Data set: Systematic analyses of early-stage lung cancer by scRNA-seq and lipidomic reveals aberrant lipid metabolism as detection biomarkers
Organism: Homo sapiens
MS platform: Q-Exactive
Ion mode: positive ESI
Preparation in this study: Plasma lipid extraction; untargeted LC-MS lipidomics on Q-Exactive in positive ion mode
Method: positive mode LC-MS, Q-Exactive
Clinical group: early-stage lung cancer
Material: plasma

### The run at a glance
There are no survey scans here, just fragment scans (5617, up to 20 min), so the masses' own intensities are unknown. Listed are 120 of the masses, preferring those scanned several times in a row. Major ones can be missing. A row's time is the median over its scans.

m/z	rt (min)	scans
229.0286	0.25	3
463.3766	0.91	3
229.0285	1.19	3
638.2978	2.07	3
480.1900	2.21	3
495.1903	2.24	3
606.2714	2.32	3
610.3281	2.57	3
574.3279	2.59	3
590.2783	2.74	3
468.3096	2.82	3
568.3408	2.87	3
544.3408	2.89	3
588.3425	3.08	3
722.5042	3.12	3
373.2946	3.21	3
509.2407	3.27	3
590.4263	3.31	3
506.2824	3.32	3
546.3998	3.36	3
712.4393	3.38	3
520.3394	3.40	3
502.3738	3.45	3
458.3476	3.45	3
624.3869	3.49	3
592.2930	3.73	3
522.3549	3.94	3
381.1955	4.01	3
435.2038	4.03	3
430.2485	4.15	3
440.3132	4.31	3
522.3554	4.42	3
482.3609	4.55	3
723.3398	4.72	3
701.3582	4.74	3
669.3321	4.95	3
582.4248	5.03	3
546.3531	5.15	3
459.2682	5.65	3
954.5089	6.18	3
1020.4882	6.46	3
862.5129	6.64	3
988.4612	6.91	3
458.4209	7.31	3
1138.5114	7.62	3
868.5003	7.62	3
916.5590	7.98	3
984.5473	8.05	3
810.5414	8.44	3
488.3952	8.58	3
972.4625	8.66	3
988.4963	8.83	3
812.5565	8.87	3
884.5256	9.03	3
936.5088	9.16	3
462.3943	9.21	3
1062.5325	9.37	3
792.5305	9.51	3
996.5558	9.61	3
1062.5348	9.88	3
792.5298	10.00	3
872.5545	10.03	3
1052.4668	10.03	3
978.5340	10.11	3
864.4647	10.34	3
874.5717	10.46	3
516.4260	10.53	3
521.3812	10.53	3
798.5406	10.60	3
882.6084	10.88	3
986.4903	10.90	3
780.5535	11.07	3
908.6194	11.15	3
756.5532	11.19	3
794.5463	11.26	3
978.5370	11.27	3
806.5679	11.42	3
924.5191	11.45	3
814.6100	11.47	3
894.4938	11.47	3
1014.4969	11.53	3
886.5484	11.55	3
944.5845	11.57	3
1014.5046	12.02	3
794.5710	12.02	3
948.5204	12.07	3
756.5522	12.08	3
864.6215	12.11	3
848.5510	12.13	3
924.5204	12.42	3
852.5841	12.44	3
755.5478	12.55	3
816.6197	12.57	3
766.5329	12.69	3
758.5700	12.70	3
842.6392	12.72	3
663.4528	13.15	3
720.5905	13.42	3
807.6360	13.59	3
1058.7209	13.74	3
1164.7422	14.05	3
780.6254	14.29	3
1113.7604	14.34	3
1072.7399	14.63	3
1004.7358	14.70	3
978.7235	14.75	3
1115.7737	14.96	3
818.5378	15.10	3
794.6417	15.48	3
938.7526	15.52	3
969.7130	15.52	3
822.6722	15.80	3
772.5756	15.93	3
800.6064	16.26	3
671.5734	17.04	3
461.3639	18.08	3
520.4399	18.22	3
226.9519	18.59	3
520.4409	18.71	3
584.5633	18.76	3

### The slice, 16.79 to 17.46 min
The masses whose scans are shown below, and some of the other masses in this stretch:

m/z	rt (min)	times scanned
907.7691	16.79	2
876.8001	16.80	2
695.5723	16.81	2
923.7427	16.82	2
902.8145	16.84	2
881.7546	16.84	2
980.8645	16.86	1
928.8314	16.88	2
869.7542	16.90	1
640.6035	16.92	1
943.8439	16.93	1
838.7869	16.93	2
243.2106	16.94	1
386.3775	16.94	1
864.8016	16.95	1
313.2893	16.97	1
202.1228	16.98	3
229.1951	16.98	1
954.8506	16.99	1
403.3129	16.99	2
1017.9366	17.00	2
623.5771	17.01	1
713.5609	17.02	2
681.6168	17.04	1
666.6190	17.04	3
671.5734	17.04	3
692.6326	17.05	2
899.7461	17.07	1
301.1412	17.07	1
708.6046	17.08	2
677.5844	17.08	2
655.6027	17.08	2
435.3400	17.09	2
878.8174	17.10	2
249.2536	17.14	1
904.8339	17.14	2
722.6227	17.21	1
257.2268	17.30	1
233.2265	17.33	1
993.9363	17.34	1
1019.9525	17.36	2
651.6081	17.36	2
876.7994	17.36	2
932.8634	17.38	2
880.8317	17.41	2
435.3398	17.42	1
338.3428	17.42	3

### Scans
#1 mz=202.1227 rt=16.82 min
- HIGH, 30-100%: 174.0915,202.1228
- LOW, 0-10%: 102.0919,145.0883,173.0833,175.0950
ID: [M+H]+ of C13H15NO; best candidate, uncertain: 6-ethoxy-2,4-dimethylquinoline, CCOc1ccc2nc(C)cc(C)c2c1.
Peaks: 202.1228: C13H16NO+ (precursor); 174.0915: C11H12NO+
Chance of each structure for C13H15NO [M+H]+: 66% 6-ethoxy-2,4-dimethylquinoline, CCOc1ccc2nc(C)cc(C)c2c1; 34% none of these

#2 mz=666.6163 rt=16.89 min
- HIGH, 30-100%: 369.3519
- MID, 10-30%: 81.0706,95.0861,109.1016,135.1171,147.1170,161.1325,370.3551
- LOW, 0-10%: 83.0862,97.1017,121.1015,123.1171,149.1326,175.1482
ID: Lipid: CE 18:2 (C45H76O2, [M+NH4]+).
Peaks: 369.3519: C27H45+; 175.1482: C13H19+; 161.1325: C12H17+; 149.1326: C11H17+; 147.1170: C11H15+; 135.1171: C10H15+; 123.1171: C9H15+; 121.1015: C9H13+; 109.1016: C8H13+; 97.1017: C7H13+; 95.0861: C7H11+; 83.0862: C6H11+; 81.0706: C6H9+

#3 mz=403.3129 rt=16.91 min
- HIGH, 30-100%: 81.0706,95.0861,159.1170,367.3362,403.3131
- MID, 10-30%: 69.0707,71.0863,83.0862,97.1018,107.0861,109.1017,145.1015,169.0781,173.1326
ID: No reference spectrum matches. Ranked ion formulas (unconfirmed): C27H44Cl+ 0.09. Losses from the precursor: HCl to 367.3362. Small ions: 159.1170 C12H15+, 145.1015 C11H13+, 109.1017 C8H13+, 107.0861 C8H11+, 97.1018 C7H13+, 95.0861 C7H11+, 83.0862 C6H11+, 81.0706 C6H9+, 71.0863 C5H11+, 69.0707 C5H9+.

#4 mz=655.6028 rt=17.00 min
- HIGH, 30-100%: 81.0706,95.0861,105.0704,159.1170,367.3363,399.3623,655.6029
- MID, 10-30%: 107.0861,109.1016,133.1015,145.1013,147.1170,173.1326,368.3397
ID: Likely formula C44H78O3 ([M+H]+, ion C44H79O3+).
Peaks: 655.6029: C44H79O3+ (precursor); 399.3623: C28H47O+; 367.3363: C27H43+; 173.1326: C13H17+; 159.1170: C12H15+; 147.1170: C11H15+; 145.1013: C11H13+; 133.1015: C10H13+; 109.1016: C8H13+; 107.0861: C8H11+; 105.0704: C8H9+; 95.0861: C7H11+; 81.0706: C6H9+

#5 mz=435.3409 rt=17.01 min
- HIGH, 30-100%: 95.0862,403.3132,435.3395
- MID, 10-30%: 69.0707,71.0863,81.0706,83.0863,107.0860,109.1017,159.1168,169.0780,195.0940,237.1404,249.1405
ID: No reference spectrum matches. Formula: undetermined. Small ions: 109.1017 C8H13+, 107.0860 C8H11+, 95.0862 C7H11+, 83.0863 C6H11+, 81.0706 C6H9+, 71.0863 C5H11+, 69.0707 C5H9+.

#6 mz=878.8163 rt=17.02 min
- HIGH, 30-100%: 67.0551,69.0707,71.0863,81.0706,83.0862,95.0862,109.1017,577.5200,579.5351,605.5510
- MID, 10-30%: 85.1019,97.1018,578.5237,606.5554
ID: Lipid: TG 52:1 (C55H104O6, [M+NH4]+).
Peaks: 605.5510: C39H73O4+; 579.5351: C37H71O4+; 577.5200: C37H69O4+; 109.1017: C8H13+; 97.1018: C7H13+; 95.0862: C7H11+; 85.1019: C6H13+; 83.0862: C6H11+; 81.0706: C6H9+; 71.0863: C5H11+; 69.0707: C5H9+; 67.0551: C5H7+

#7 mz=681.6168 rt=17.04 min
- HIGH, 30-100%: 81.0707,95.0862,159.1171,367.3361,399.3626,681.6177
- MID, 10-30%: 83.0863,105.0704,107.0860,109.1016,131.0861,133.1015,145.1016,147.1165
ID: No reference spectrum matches. Ranked ion formulas (unconfirmed): C46H81O3+ 0.71. Top candidate: [M+H]+ of C46H80O3. If C46H81O3+: fragments: 399.3626 C28H47O+, 367.3361 C27H43+, 159.1171 C12H15+, 147.1165 C11H15+, 145.1016 C11H13+, 133.1015 C10H13+, 131.0861 C10H11+, 109.1016 C8H13+, 107.0860 C8H11+, 105.0704 C8H9+, 95.0862 C7H11+, 83.0863 C6H11+, 81.0707 C6H9+.

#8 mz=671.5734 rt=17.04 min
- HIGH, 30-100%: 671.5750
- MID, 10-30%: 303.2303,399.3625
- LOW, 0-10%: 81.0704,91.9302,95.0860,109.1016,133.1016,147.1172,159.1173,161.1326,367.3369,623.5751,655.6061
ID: Elutes with scan 2, and the two masses fit one molecule, C45H76O2, as [M+NH4]+ there and [M+Na]+ here. So this ion is probably C45H76NaO2+.
Peaks: 671.5750: C45H76NaO2+ (precursor); 303.2303: C18H32NaO2+; 161.1326: C12H17+; 159.1173: C12H15+; 147.1172: C11H15+; 133.1016: C10H13+; 109.1016: C8H13+; 95.0860: C7H11+; 81.0704: C6H9+

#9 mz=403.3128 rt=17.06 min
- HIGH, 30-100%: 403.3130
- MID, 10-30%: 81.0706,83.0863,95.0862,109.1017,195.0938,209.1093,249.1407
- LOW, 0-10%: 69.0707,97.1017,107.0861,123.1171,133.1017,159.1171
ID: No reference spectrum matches. Ranked ion formulas (unconfirmed): C28H39N2+ 0.09; C27H44Cl+ 0.09. Small ions: 159.1171 C12H15+, 133.1017 C10H13+, 123.1171 C9H15+, 109.1017 C8H13+, 107.0861 C8H11+, 97.1017 C7H13+, 95.0862 C7H11+, 83.0863 C6H11+, 81.0706 C6H9+, 69.0707 C5H9+.

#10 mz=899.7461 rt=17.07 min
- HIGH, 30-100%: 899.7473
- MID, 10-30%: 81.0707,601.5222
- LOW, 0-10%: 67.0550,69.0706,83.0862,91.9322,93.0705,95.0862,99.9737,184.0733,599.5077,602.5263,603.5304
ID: Comes out with scan 6, and together they fit one molecule, C55H104O6, as [M+NH4]+ there and [M+K]+ here. So this ion is probably C55H104KO6+.
Peaks: 899.7473: C55H104KO6+ (precursor); 601.5222: C39H69O4+; 95.0862: C7H11+; 93.0705: C7H9+; 83.0862: C6H11+; 81.0707: C6H9+; 69.0706: C5H9+; 67.0550: C5H7+

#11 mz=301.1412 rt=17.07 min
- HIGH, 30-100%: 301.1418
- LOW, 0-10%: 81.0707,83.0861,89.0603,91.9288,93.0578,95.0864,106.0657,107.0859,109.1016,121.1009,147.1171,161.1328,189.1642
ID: Tentative composition C16H22NaO4+. A better scan would help confirm this.
Peaks: 301.1418: C16H22NaO4+ (precursor); 189.1642: C14H21+; 161.1328: C12H17+; 147.1171: C11H15+; 121.1009: C9H13+; 109.1016: C8H13+; 107.0859: C8H11+; 95.0864: C7H11+; 83.0861: C6H11+; 81.0707: C6H9+

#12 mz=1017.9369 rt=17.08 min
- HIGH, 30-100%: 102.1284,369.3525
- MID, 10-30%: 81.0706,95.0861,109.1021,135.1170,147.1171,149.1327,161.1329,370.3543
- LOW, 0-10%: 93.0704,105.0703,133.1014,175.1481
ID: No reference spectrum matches. Formula: undetermined. Small ions: 161.1329 C12H17+, 149.1327 C11H17+, 147.1171 C11H15+, 135.1170 C10H15+, 133.1014 C10H13+, 109.1021 C8H13+, 105.0703 C8H9+, 102.1284 C6H16N+, 95.0861 C7H11+, 93.0704 C7H9+, 81.0706 C6H9+.

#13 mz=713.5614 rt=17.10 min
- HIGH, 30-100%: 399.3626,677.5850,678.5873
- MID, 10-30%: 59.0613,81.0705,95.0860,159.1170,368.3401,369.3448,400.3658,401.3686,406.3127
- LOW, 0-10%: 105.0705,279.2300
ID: Tentative composition C47H78KO2+. Another ion of the same compound would help confirm this. Much of the strong signal is not assigned to this ion.

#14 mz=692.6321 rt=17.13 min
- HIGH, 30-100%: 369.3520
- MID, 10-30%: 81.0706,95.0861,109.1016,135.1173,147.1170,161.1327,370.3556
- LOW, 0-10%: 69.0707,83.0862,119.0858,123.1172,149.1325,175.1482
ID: [M+NH4]+ of CE 20:3, C47H78O2 (rule-based lipid annotation).
Peaks: 369.3520: C27H45+; 175.1482: C13H19+; 161.1327: C12H17+; 149.1325: C11H17+; 147.1170: C11H15+; 135.1173: C10H15+; 123.1172: C9H15+; 119.0858: C9H11+; 109.1016: C8H13+; 95.0861: C7H11+; 83.0862: C6H11+; 81.0706: C6H9+; 69.0707: C5H9+

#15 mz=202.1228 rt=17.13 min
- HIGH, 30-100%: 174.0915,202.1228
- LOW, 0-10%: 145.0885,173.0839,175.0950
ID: [M+H]+ of C13H15NO; best candidate, uncertain: 6-ethoxy-2,4-dimethylquinoline, CCOc1ccc2nc(C)cc(C)c2c1.
Peaks: 202.1228: C13H16NO+ (precursor); 174.0915: C11H12NO+
Chance of each structure for C13H15NO [M+H]+: 67% 6-ethoxy-2,4-dimethylquinoline, CCOc1ccc2nc(C)cc(C)c2c1; 33% none of these

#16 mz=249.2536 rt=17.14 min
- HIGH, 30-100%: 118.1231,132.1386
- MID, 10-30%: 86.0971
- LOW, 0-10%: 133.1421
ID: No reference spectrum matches. Formula: undetermined. Small ions: 132.1386 C7H18NO+, 118.1231 C6H16NO+.

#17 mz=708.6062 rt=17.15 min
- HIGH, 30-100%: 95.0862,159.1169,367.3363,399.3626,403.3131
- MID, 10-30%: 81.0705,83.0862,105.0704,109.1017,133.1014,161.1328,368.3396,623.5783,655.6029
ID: Tentative composition C44H83ClNO3+.
Peaks: 367.3363: C27H43+; 161.1328: C12H17+; 159.1169: C12H15+; 133.1014: C10H13+; 109.1017: C8H13+; 105.0704: C8H9+; 95.0862: C7H11+; 83.0862: C6H11+; 81.0705: C6H9+

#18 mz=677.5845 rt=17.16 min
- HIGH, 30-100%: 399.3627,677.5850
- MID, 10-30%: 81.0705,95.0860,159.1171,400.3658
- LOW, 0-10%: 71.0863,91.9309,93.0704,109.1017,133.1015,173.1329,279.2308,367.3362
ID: Elutes with scan 4, and the two masses fit one molecule, C44H78O3, as [M+H]+ there and [M+Na]+ here. So this ion is probably C44H78NaO3+.
Peaks: 677.5850: C44H78NaO3+ (precursor); 279.2308: C16H32NaO2+; 159.1171: C12H15+; 109.1017: C8H13+; 95.0860: C7H11+; 81.0705: C6H9+

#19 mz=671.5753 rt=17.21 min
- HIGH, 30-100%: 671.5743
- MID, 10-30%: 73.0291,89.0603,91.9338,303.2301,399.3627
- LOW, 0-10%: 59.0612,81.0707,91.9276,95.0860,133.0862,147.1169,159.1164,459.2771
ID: This mass peaks at the same time as that of scan 2, and together they fit one molecule, C45H76O2, as [M+NH4]+ there and [M+Na]+ here. A weak lead: CE 18:2, C45H76O2, [M+Na]+. A better scan would help confirm this.
Peaks: 671.5743: C45H76NaO2+ (precursor); 303.2301: C18H32NaO2+; 147.1169: C11H15+; 95.0860: C7H11+; 81.0707: C6H9+; 73.0291: C3H5O2+

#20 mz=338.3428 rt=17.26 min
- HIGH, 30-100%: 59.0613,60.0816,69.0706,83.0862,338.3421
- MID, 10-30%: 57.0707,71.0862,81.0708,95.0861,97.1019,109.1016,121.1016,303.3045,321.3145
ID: Likely formula C22H43NO ([M+H]+, ion C22H44NO+).
Peaks: 338.3421: C22H44NO+ (precursor); 321.3145: C22H41O+; 303.3045: C22H39+; 121.1016: C9H13+; 109.1016: C8H13+; 97.1019: C7H13+; 95.0861: C7H11+; 83.0862: C6H11+; 81.0708: C6H9+; 71.0862: C5H11+; 69.0706: C5H9+; 60.0816: C3H10N+; 57.0707: C4H9+

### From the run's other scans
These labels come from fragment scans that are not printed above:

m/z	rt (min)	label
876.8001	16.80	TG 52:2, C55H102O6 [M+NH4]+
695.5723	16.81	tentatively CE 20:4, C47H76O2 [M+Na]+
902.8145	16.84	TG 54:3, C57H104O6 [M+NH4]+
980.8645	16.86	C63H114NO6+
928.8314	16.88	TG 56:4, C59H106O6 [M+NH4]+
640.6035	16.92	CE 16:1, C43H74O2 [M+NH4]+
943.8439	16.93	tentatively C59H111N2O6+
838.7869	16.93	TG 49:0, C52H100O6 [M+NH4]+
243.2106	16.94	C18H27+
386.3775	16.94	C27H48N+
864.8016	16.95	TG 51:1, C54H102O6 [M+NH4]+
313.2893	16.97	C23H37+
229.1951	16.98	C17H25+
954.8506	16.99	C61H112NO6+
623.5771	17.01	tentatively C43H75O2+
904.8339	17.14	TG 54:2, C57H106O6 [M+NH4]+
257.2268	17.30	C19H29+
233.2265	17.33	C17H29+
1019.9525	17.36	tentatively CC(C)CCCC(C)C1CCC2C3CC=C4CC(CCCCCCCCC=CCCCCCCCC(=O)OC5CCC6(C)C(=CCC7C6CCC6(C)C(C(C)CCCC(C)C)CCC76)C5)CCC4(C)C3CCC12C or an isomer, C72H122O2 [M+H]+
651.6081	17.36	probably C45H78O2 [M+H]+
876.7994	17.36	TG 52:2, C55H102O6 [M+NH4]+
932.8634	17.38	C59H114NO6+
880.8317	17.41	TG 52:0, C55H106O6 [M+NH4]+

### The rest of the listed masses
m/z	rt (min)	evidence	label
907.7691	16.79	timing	probably [M+Na]+ of the molecule that gives 902.8145 (TG 54:3)
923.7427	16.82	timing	probably [M+K]+ of the molecule that gives 902.8145 (TG 54:3)
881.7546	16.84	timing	probably [M+Na]+ of the molecule that gives 876.8001 (TG 52:2)
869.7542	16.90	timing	probably [M+Na]+ of the molecule that gives 864.8016 (TG 51:1)
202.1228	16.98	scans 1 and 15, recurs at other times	tentatively 6-ethoxy-2,4-dimethylquinoline, C13H15NO [M+H]+ (perhaps background, or a peak's tail)
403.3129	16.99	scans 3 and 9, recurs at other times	unknown (perhaps background, or a peak's tail)
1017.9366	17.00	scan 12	unknown
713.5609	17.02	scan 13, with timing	probably [M+K]+ of the molecule that gives 692.6326 (CE 20:3)
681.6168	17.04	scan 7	unknown
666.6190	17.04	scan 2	CE 18:2, C45H76O2 [M+NH4]+
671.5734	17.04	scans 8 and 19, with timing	probably [M+Na]+ of the molecule that gives 666.6190 (CE 18:2)
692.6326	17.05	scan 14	CE 20:3, C47H78O2 [M+NH4]+
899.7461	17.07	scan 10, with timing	probably [M+K]+ of the molecule that gives 878.8174 (TG 52:1)
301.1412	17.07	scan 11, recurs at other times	tentatively C16H22NaO4+ (perhaps background, or a peak's tail)
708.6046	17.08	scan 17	tentatively C44H83ClNO3+
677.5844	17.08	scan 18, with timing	probably [M+Na]+ of the molecule that gives 655.6027 (C44H78O3)
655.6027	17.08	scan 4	probably C44H78O3 [M+H]+
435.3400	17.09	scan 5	unknown
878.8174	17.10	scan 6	TG 52:1, C55H104O6 [M+NH4]+
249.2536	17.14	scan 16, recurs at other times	unknown (perhaps background, or a peak's tail)
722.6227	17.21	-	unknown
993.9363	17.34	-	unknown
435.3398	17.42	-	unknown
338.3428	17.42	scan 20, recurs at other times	probably C22H43NO [M+H]+ (perhaps background, or a peak's tail)

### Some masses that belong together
- At 16.80 min, 2 masses probably come from one molecule, TG 52:2 (C55H102O6): 876.8001 [M+NH4]+ and 881.7546 [M+Na]+.
- At 16.84 min, 3 masses probably come from one molecule, TG 54:3 (C57H104O6): 902.8145 [M+NH4]+, 907.7691 [M+Na]+ and 923.7427 [M+K]+.
- At 16.95 min, 2 masses probably come from one molecule, TG 51:1 (C54H102O6): 864.8016 [M+NH4]+ and 869.7542 [M+Na]+.
- At 17.04 min, 2 masses probably come from one molecule, CE 18:2 (C45H76O2): 666.6190 [M+NH4]+ and 671.5734 [M+Na]+.
- At 17.05 min, 2 masses probably come from one molecule, CE 20:3 (C47H78O2): 692.6326 [M+NH4]+ and 713.5609 [M+K]+.
- At 17.08 min, 2 masses probably come from one molecule, C44H78O3: 655.6027 [M+H]+ and 677.5844 [M+Na]+.
- At 17.10 min, 2 masses probably come from one molecule, TG 52:1 (C55H104O6): 878.8174 [M+NH4]+ and 899.7461 [M+K]+.